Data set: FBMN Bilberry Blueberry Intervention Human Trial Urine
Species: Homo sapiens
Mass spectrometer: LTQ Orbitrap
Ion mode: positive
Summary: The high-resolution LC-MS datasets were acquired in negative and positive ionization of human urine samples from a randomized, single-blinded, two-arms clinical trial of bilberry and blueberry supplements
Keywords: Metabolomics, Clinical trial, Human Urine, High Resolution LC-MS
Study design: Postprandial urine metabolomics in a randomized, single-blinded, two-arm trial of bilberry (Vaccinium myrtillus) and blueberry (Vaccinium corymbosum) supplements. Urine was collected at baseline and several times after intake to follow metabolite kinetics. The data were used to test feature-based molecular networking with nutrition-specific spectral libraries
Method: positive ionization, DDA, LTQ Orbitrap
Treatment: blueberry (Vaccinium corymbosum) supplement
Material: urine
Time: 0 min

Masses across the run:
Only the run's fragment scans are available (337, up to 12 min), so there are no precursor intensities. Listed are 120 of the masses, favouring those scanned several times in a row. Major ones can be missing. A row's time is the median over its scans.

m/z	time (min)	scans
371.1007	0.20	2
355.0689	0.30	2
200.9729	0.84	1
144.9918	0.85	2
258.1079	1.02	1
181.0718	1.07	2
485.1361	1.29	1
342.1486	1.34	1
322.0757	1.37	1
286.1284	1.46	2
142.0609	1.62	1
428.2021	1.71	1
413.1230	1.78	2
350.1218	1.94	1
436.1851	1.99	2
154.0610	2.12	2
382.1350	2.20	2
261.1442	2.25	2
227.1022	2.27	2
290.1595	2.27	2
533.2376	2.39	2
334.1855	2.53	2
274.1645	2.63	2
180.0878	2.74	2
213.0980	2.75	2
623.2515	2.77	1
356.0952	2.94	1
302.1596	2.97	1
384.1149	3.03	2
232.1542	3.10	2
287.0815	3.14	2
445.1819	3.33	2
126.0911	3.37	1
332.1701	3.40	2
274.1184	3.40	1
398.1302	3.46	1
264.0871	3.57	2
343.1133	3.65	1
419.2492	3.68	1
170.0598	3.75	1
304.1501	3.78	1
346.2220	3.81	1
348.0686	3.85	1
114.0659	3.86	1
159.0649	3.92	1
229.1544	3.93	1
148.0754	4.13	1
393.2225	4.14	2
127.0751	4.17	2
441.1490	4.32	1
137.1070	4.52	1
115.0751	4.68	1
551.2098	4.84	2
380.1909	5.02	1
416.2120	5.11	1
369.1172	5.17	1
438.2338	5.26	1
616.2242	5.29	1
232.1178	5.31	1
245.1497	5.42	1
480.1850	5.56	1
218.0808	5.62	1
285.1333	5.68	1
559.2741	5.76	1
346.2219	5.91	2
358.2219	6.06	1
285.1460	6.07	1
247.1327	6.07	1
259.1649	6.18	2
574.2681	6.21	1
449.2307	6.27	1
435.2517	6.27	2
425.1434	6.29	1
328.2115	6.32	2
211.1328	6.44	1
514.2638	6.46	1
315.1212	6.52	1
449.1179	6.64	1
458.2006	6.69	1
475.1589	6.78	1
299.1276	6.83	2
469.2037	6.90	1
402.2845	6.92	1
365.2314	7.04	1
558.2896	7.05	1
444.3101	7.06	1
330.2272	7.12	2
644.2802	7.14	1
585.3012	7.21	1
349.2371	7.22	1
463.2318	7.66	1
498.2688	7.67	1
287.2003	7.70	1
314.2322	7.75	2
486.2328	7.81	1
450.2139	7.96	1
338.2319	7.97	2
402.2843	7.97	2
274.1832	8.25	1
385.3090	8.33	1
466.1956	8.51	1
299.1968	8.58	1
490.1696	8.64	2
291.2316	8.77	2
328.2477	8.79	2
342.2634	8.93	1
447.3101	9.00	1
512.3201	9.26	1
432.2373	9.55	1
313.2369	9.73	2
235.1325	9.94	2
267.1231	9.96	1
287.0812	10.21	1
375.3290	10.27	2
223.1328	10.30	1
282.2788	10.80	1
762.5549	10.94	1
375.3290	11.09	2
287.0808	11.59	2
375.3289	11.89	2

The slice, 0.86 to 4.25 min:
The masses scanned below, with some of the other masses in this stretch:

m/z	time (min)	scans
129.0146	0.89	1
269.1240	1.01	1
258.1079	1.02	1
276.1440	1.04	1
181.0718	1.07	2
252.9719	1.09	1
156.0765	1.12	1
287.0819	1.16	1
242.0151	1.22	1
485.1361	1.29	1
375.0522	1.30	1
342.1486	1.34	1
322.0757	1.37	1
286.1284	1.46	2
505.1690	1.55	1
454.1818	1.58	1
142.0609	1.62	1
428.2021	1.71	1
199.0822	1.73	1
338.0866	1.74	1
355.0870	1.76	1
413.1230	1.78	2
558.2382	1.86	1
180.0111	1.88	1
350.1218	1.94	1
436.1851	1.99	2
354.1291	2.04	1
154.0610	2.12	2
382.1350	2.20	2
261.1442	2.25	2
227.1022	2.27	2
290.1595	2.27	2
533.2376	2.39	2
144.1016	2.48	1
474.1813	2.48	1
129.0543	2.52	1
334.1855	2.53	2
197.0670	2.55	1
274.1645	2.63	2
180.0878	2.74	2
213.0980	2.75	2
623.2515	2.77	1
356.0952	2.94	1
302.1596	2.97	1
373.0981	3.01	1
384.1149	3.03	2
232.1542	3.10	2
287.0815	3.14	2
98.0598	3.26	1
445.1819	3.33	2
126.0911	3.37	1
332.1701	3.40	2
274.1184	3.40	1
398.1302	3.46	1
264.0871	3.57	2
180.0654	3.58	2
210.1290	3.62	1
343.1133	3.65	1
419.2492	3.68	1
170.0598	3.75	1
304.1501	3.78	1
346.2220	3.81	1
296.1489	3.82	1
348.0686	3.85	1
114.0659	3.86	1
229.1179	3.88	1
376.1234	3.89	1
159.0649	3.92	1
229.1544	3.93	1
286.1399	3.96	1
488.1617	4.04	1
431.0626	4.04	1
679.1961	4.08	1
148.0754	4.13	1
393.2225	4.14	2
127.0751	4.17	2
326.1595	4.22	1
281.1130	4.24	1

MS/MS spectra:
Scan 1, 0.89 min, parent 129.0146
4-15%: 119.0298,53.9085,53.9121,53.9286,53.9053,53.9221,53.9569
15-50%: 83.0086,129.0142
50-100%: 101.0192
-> Likely inorganic or metal-containing ion.

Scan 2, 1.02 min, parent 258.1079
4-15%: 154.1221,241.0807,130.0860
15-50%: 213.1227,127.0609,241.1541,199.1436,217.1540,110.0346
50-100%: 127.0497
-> C10H16N3O5+; most likely C10H15N3O5 as [M+H]+. No structure assigned.

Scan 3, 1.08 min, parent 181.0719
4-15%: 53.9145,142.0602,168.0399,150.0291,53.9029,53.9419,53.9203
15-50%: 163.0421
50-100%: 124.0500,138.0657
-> C7H9N4O2+; most likely C7H8N4O2 as [M+H]+. No structure assigned.
Peaks:
m/z 124.0500 C5H6N3O+ loss of C2H3NO
m/z 138.0657 C6H8N3O+ loss of HNCO
m/z 142.0602 C5H8N3O2+ loss of C2HN
m/z 150.0291 C6H4N3O2+ loss of CH5N

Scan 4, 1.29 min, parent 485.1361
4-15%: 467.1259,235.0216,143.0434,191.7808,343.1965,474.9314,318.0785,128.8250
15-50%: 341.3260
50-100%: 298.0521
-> Tentative formulas, best first: C16H29N4O9S2+, score 0.12. Neutral losses: H2O to 467.1259.

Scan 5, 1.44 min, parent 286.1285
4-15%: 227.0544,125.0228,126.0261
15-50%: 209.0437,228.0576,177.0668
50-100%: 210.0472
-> Neutral losses: C3H9N to 227.0544.

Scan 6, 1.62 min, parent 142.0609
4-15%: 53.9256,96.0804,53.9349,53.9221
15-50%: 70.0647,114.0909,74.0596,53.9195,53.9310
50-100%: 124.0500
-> C5H8N3O2+; most likely C5H7N3O2 as [M+H]+. No structure assigned. Some main peaks are unassigned, so the spectrum may be mixed.

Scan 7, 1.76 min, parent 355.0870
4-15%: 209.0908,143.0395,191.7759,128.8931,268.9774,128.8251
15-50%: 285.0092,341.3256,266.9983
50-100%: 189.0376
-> Tentative formulas, best first: C16H20ClN2O3S+, score 0.18.

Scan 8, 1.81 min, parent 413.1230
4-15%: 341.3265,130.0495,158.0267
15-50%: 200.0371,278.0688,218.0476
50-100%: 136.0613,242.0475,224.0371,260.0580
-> C15H21N6O6S+; most likely C15H20N6O6S as [M+H]+. No structure assigned. Class: 5'-deoxyribonucleosides.
Peaks:
m/z 130.0495 C5H8NO3+
m/z 136.0613 C5H6N5+
m/z 158.0267 C6H8NO2S+
m/z 200.0371 C8H10NO3S+
m/z 218.0476 C8H12NO4S+
m/z 224.0371 C10H10NO3S+
m/z 242.0475 C10H12NO4S+
m/z 260.0580 C10H14NO5S+
m/z 278.0688 C10H16NO6S+
Ranked candidates for C15H20N6O6S [M+H]+:
CC(=O)NC(CSCC1OC(n2cnc3c(N)ncnc32)C(O)C1O)C(=O)O (in silico), p=19%
not listed, p=81%

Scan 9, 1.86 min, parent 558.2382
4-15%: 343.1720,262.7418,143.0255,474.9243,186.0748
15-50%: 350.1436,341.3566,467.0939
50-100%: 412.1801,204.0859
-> Ion formula probably C22H40NO15+. A better scan would help confirm this.
Peaks:
m/z 186.0748 C8H12NO4+
m/z 204.0859 C8H14NO5+
m/z 350.1436 C14H24NO9+
m/z 412.1801 C16H30NO11+
Ranked candidates for C22H39NO15 [M+H]+:
COC1C(CO)OC(OC2C(O)C(CO)OC(O)C2NC(C)=O)C(OC2OC(C)C(O)C(O)C2OC)C1O, p=10%
COCC1OC(OC2C(NC(C)=O)C(O)OC(CO)C2OC2OC(C)C(O)C(O)C2O)C(O)C(O)C1OC, p=5%
not listed, p=85%

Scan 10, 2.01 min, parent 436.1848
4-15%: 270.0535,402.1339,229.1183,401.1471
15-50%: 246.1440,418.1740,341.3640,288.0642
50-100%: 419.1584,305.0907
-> C16H30N5O7S+; most likely C16H29N5O7S as [M+H]+. No structure assigned. Class: Polypeptides.
Peaks:
m/z 229.1183 C10H17N2O4+
m/z 246.1440 C10H20N3O4+
m/z 288.0642 C10H14N3O5S+
m/z 305.0907 C10H17N4O5S+
m/z 401.1471 C16H25N4O6S+ loss of H2O + NH3
m/z 418.1740 C16H28N5O6S+ loss of H2O
m/z 419.1584 C16H27N4O7S+ loss of NH3
Ranked candidates for C16H29N5O7S [M+H]+:
CC(C)CC(NC(=O)C(CC(N)=O)NC(=O)C(CO)NC(=O)C(N)CS)C(=O)O (in silico), p=6%
CCC(C)C(NC(=O)C(CC(N)=O)NC(=O)C(CO)NC(=O)C(N)CS)C(=O)O (in silico), p=4%
not listed, p=90%

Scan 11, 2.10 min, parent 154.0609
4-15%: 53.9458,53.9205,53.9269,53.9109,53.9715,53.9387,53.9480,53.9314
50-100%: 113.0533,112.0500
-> C6H8N3O2+; most likely C6H7N3O2 as [M+H]+. No structure assigned. Some main peaks are unassigned, so the spectrum may be mixed.

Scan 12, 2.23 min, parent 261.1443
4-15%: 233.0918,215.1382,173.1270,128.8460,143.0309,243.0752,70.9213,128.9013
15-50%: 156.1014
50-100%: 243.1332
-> C11H21N2O5+; most likely C11H20N2O5 as [M+H]+. No structure assigned. A better scan would help confirm this.
Peaks:
m/z 156.1014 C8H14NO2+
m/z 215.1382 C10H19N2O3+ loss of CH2O2
m/z 243.1332 C11H19N2O4+ loss of H2O

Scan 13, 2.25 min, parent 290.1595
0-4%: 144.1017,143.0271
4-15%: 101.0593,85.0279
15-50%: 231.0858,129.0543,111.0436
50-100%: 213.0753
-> Ion formula C13H24NO6+; adduct and structure open. Class: Fatty Acyls.
Peaks:
m/z 85.0279 C4H5O2+
m/z 101.0593 C5H9O2+
m/z 111.0436 C6H7O2+
m/z 129.0543 C6H9O3+
m/z 213.0753 C10H13O5+
m/z 231.0858 C10H15O6+ loss of C3H9N

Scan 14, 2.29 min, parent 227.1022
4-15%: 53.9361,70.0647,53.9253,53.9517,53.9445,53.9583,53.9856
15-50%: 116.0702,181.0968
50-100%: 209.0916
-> C10H15N2O4+; most likely C10H14N2O4 as [M+H]+. No structure assigned. Class: Carboxylic acids and derivatives.
Peaks:
m/z 70.0647 C4H8N+
m/z 116.0702 C5H10NO2+
m/z 181.0968 C9H13N2O2+ loss of CH2O2
m/z 209.0916 C10H13N2O3+ loss of H2O

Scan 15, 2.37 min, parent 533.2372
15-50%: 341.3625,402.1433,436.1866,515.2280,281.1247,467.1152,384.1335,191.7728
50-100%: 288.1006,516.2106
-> C21H37N6O8S+; most likely C21H36N6O8S as [M+H]+. No structure assigned. Class: Polypeptides.
Peaks:
m/z 281.1247 C12H17N4O4+
m/z 384.1335 C15H22N5O5S+
m/z 402.1433 C15H24N5O6S+
m/z 515.2280 C21H35N6O7S+ loss of H2O
m/z 516.2106 C21H34N5O8S+ loss of NH3

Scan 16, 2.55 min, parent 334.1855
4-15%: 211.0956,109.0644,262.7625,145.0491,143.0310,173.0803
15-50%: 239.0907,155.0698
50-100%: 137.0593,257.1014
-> Ion formula probably C15H28NO7+.
Peaks:
m/z 109.0644 C7H9O+
m/z 137.0593 C8H9O2+
m/z 145.0491 C6H9O4+
m/z 155.0698 C8H11O3+
m/z 173.0803 C8H13O4+
m/z 239.0907 C12H15O5+
m/z 257.1014 C12H17O6+

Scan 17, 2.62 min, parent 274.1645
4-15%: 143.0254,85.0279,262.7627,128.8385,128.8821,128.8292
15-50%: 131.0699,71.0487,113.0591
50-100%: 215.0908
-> Ion formula probably C13H24NO5+. A better scan would help confirm this.
Peaks:
m/z 71.0487 C4H7O+
m/z 85.0279 C4H5O2+
m/z 113.0591 C6H9O2+
m/z 131.0699 C6H11O3+
m/z 215.0908 C10H15O5+ loss of C3H9N

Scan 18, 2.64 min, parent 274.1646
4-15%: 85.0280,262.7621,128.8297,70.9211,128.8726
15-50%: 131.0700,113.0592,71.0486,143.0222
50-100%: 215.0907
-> Ion formula C13H24NO5+; adduct and structure open. Class: Fatty Acyls.
Peaks:
m/z 71.0486 C4H7O+
m/z 85.0280 C4H5O2+
m/z 113.0592 C6H9O2+
m/z 131.0700 C6H11O3+
m/z 215.0907 C10H15O5+ loss of C3H9N

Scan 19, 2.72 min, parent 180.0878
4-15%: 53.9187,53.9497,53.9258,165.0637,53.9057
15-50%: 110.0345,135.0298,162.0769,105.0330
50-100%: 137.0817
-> C7H10N5O+; most likely C7H9N5O as [M+H]+. No structure assigned. A better scan would help confirm this.
Peaks:
m/z 110.0345 C4H4N3O+ loss of C3H6N2
m/z 135.0298 C5H3N4O+ loss of C2H7N
m/z 137.0817 C6H9N4+ loss of HNCO
m/z 162.0769 C7H8N5+ loss of H2O
m/z 165.0637 C6H7N5O+•
Ranked candidates for C7H9N5O [M+H]+:
CN(C)c1nc2nc[nH]c2c(=O)[nH]1, p=15%
not listed, p=85%

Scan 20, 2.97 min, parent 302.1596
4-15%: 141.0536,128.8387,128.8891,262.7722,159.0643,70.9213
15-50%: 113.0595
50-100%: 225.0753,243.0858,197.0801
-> Ion formula C14H24NO6+; adduct and structure open. Class: Fatty Acyls.
Peaks:
m/z 113.0595 C6H9O2+
m/z 141.0536 C7H9O3+
m/z 159.0643 C7H11O4+
m/z 197.0801 C10H13O4+
m/z 225.0753 C11H13O5+
m/z 243.0858 C11H15O6+ loss of C3H9N

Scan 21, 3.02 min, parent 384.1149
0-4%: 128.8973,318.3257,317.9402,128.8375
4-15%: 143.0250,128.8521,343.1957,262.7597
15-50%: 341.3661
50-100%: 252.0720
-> [M+H]+ of C14H17N5O8, probably S-N6-succinyladenosine, O=C(O)CC(Nc1ncnc2c1ncn2C1OC(CO)C(O)C1O)C(=O)O.
Peaks:
m/z 252.0720 C9H10N5O4+
Ranked candidates for C14H17N5O8 [M+H]+:
S-N6-succinyladenosine, O=C(O)CC(Nc1ncnc2c1ncn2C1OC(CO)C(O)C1O)C(=O)O, p=83%
not listed, p=17%

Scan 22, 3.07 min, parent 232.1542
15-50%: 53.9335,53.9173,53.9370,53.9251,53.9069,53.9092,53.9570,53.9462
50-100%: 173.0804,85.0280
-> Ion formula C11H22NO4+; adduct and structure open. Some main peaks are unassigned, so the spectrum may be mixed.

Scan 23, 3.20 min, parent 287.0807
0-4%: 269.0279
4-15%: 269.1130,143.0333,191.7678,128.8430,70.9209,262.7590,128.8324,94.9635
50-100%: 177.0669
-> Ion formula probably C9H21O6P2+. A better scan would help confirm this.
Peaks:
m/z 177.0669 C7H14O3P+
Ranked candidates for C9H20O6P2 [M+H]+:
CCC1(COP(C)(=O)OC)COP(C)(=O)OC1, p=24%
not listed, p=76%

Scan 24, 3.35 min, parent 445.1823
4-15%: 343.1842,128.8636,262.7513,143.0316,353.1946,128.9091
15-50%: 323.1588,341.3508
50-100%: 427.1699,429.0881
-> Ion formula probably C22H30NaO8+.

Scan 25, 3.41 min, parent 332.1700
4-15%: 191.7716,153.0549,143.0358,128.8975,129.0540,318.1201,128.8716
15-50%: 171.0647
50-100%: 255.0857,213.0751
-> Ion formula probably C15H26NO7+.
Peaks:
m/z 129.0540 C6H9O3+
m/z 153.0549 C8H9O3+
m/z 171.0647 C8H11O4+
m/z 213.0751 C10H13O5+
m/z 255.0857 C12H15O6+

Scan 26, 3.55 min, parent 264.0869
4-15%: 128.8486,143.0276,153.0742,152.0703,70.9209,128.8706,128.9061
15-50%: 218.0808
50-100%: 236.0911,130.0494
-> Tentative formulas, best first: C13H14NO5+, score 0.89. The first would be C13H13NO5 as [M+H]+. If C13H14NO5+: fragment formulas: 236.0911 C12H14NO4+, 218.0808 C12H12NO3+, 152.0703 C8H10NO2+, 130.0494 C5H8NO3+. Neutral losses: CO to 236.0911, CH2O2 to 218.0808.

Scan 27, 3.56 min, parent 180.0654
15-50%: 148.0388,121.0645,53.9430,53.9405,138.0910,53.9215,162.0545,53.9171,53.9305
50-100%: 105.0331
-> C9H10NO3+; most likely C9H9NO3 as [M+H]+. No structure assigned. Some main peaks are unassigned, so the spectrum may be mixed.

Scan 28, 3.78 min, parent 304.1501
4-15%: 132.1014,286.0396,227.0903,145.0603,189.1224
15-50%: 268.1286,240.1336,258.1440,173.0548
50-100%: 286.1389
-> C12H22N3O6+; most likely C12H21N3O6 as [M+H]+. No structure assigned.
Peaks:
m/z 132.1014 C6H14NO2+
m/z 145.0603 C5H9N2O3+
m/z 173.0548 C6H9N2O4+
m/z 189.1224 C8H17N2O3+
m/z 227.0903 C11H15O5+ loss of CH7N3O
m/z 240.1336 C11H18N3O3+ loss of CH2O2 + H2O
m/z 258.1440 C11H20N3O4+ loss of CH2O2
m/z 268.1286 C12H18N3O4+ loss of 2 H2O
m/z 286.1389 C12H20N3O5+ loss of H2O

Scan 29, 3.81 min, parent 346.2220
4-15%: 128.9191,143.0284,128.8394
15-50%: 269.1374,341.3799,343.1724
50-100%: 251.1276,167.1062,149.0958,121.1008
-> Ion formula C17H32NO6+; adduct and structure open.
Peaks:
m/z 121.1008 C9H13+
m/z 149.0958 C10H13O+
m/z 167.1062 C10H15O2+
m/z 251.1276 C14H19O4+
m/z 269.1374 C14H21O5+

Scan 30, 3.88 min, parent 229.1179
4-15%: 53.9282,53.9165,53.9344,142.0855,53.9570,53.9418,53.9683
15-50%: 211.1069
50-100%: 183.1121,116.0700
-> C10H17N2O4+; most likely C10H16N2O4 as [M+H]+. No structure assigned. Class: Carboxylic acids and derivatives.
Peaks:
m/z 116.0700 C5H10NO2+
m/z 142.0855 C7H12NO2+ loss of C3H5NO2
m/z 183.1121 C9H15N2O2+ loss of CH2O2
m/z 211.1069 C10H15N2O3+ loss of H2O

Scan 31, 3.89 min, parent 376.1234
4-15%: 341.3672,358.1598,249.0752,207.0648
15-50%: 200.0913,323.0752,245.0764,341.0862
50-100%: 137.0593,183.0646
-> Ion formula C15H22NO10+; adduct and structure open. Class: Organooxygen compounds.
Peaks:
m/z 137.0593 C8H9O2+
m/z 183.0646 C9H11O4+
m/z 200.0913 C9H14NO4+
m/z 207.0648 C11H11O4+
m/z 249.0752 C13H13O5+
m/z 323.0752 C15H15O8+ loss of 2 H2O + NH3
m/z 341.0862 C15H17O9+ loss of H2O + NH3

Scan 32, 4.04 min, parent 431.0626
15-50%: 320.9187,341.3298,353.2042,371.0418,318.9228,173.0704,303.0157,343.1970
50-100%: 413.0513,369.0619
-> Neutral losses: H2O to 413.0513, C2H4O2 to 371.0418.

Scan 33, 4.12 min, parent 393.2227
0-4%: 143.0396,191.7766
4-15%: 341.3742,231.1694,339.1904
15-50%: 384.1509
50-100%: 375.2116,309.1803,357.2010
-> C17H33N2O8+; most likely C17H32N2O8 as [M+H]+. No structure assigned.
Peaks:
m/z 231.1694 C11H23N2O3+
m/z 309.1803 C16H25N2O4+
m/z 339.1904 C17H27N2O5+ loss of 3 H2O
m/z 357.2010 C17H29N2O6+ loss of 2 H2O
m/z 375.2116 C17H31N2O7+ loss of H2O

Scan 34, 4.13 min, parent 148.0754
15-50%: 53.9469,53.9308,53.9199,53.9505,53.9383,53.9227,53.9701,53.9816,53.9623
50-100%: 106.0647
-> C9H10NO+; most likely C9H9NO as [M+H]+. No structure assigned. Some main peaks are unassigned, so the spectrum may be mixed.

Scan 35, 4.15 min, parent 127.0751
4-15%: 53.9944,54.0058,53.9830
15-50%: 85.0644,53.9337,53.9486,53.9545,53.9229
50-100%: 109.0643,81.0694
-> C7H11O2+; most likely C7H10O2 as [M+H]+. No structure assigned.
Peaks:
m/z 81.0694 C6H9+ loss of CH2O2
m/z 85.0644 C5H9O+ loss of C2H2O
m/z 109.0643 C7H9O+ loss of H2O

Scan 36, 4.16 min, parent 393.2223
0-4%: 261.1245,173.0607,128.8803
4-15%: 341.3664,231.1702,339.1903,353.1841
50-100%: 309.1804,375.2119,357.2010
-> C17H33N2O8+; most likely C17H32N2O8 as [M+H]+. No structure assigned.
Peaks:
m/z 231.1702 C11H23N2O3+
m/z 309.1804 C16H25N2O4+
m/z 339.1903 C17H27N2O5+ loss of 3 H2O
m/z 357.2010 C17H29N2O6+ loss of 2 H2O
m/z 375.2119 C17H31N2O7+ loss of H2O

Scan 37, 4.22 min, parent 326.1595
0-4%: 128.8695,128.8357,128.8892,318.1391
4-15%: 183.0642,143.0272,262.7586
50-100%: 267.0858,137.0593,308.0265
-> Ion formula C16H24NO6+; adduct and structure open.
Peaks:
m/z 137.0593 C8H9O2+
m/z 183.0642 C9H11O4+
m/z 267.0858 C13H15O6+ loss of C3H9N

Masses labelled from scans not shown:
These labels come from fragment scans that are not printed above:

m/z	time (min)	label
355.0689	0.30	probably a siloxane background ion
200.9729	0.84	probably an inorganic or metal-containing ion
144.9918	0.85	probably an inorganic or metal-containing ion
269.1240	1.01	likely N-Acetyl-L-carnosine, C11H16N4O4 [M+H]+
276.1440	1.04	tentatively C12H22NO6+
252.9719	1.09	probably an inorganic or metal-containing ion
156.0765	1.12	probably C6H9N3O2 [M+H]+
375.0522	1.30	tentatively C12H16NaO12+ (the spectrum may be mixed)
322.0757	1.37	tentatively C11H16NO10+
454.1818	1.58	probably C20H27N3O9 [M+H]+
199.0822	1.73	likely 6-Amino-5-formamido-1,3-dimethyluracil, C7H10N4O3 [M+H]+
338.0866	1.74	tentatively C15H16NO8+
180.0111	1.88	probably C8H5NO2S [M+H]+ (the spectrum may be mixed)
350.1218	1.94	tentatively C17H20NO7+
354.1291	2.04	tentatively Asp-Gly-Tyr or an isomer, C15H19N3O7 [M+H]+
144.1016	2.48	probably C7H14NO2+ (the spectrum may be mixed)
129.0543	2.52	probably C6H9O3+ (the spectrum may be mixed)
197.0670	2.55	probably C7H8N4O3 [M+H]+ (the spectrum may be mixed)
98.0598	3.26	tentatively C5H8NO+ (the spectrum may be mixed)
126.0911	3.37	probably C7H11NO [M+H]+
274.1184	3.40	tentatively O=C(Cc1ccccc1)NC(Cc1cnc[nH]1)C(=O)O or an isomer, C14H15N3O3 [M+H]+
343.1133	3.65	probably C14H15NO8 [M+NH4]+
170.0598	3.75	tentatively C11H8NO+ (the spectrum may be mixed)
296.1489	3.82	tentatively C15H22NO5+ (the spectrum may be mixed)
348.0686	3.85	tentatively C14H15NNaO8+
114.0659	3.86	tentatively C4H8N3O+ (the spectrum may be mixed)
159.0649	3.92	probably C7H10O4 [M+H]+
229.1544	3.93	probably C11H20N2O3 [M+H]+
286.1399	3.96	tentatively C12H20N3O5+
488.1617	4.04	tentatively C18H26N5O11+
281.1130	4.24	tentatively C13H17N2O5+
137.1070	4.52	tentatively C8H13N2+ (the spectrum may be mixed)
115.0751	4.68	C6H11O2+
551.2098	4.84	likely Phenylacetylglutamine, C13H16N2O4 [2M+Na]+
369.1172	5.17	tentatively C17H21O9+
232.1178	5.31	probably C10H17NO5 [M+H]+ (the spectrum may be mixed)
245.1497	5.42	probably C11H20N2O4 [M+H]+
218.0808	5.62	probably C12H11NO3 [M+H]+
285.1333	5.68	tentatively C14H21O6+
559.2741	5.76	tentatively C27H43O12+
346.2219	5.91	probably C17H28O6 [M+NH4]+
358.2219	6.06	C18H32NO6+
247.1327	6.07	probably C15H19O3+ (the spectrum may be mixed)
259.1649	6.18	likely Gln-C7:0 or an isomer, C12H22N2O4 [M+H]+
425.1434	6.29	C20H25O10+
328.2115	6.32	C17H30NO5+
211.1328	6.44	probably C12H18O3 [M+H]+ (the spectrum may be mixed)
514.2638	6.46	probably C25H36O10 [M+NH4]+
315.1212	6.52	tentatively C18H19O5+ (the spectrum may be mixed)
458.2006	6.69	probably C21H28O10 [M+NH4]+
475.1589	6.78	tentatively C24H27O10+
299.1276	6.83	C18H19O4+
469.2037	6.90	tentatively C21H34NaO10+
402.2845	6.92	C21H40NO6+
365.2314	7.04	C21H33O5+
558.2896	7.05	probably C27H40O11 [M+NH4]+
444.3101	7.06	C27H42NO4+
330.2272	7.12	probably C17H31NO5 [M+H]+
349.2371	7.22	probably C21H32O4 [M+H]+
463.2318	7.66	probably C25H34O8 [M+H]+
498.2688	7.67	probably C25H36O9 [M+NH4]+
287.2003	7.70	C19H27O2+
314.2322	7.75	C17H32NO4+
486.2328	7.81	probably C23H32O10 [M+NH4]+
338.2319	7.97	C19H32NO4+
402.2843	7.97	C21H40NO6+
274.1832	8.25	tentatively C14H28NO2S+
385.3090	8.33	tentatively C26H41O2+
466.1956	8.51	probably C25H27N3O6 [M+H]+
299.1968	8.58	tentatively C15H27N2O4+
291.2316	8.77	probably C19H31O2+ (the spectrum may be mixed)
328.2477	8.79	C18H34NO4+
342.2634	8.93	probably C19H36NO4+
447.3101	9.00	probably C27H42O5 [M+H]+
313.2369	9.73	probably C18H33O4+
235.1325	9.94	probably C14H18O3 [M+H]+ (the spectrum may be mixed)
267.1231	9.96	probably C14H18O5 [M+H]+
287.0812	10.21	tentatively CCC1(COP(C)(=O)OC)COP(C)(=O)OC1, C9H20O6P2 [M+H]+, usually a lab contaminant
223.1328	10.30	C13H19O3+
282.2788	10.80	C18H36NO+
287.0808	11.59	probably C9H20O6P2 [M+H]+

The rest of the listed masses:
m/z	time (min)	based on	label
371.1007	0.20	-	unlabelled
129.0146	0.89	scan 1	probably an inorganic or metal-containing ion
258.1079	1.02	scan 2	probably C10H15N3O5 [M+H]+
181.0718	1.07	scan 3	probably C7H8N4O2 [M+H]+
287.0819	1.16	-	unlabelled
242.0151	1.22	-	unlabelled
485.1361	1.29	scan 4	unlabelled
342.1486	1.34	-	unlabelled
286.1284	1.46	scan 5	unlabelled
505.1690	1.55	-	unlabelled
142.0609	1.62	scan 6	probably C5H7N3O2 [M+H]+ (the spectrum may be mixed)
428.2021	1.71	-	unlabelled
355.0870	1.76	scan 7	unlabelled
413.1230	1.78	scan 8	probably C15H20N6O6S [M+H]+
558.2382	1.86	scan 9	tentatively C22H40NO15+
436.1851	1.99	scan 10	probably C16H29N5O7S [M+H]+
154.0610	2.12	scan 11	probably C6H7N3O2 [M+H]+ (the spectrum may be mixed)
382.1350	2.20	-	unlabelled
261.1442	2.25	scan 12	probably C11H20N2O5 [M+H]+
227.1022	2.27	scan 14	probably C10H14N2O4 [M+H]+
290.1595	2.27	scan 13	C13H24NO6+
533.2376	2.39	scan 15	probably C21H36N6O8S [M+H]+
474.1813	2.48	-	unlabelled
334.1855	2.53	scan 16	tentatively C15H28NO7+
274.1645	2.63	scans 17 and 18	tentatively C13H24NO5+
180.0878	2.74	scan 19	probably C7H9N5O [M+H]+
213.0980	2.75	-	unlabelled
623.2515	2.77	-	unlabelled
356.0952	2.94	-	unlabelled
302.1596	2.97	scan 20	C14H24NO6+
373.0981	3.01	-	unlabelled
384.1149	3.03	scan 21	likely S-N6-succinyladenosine, C14H17N5O8 [M+H]+
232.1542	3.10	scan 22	probably C11H22NO4+ (the spectrum may be mixed)
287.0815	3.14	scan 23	tentatively C9H21O6P2+
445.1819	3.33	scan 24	tentatively C22H30NaO8+
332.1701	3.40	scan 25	tentatively C15H26NO7+
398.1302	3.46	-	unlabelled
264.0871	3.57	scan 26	unlabelled
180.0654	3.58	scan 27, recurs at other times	probably C9H9NO3 [M+H]+ (the spectrum may be mixed) (perhaps background, or a peak's tail)
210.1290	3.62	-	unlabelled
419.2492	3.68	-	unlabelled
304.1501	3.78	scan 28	probably C12H21N3O6 [M+H]+
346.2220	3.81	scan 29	C17H32NO6+
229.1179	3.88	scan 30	probably C10H16N2O4 [M+H]+
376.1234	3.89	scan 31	C15H22NO10+
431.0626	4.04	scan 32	unlabelled
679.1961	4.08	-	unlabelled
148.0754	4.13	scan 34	probably C9H9NO [M+H]+ (the spectrum may be mixed)
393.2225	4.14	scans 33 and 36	probably C17H32N2O8 [M+H]+
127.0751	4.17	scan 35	probably C7H10O2 [M+H]+
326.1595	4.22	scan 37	C16H24NO6+
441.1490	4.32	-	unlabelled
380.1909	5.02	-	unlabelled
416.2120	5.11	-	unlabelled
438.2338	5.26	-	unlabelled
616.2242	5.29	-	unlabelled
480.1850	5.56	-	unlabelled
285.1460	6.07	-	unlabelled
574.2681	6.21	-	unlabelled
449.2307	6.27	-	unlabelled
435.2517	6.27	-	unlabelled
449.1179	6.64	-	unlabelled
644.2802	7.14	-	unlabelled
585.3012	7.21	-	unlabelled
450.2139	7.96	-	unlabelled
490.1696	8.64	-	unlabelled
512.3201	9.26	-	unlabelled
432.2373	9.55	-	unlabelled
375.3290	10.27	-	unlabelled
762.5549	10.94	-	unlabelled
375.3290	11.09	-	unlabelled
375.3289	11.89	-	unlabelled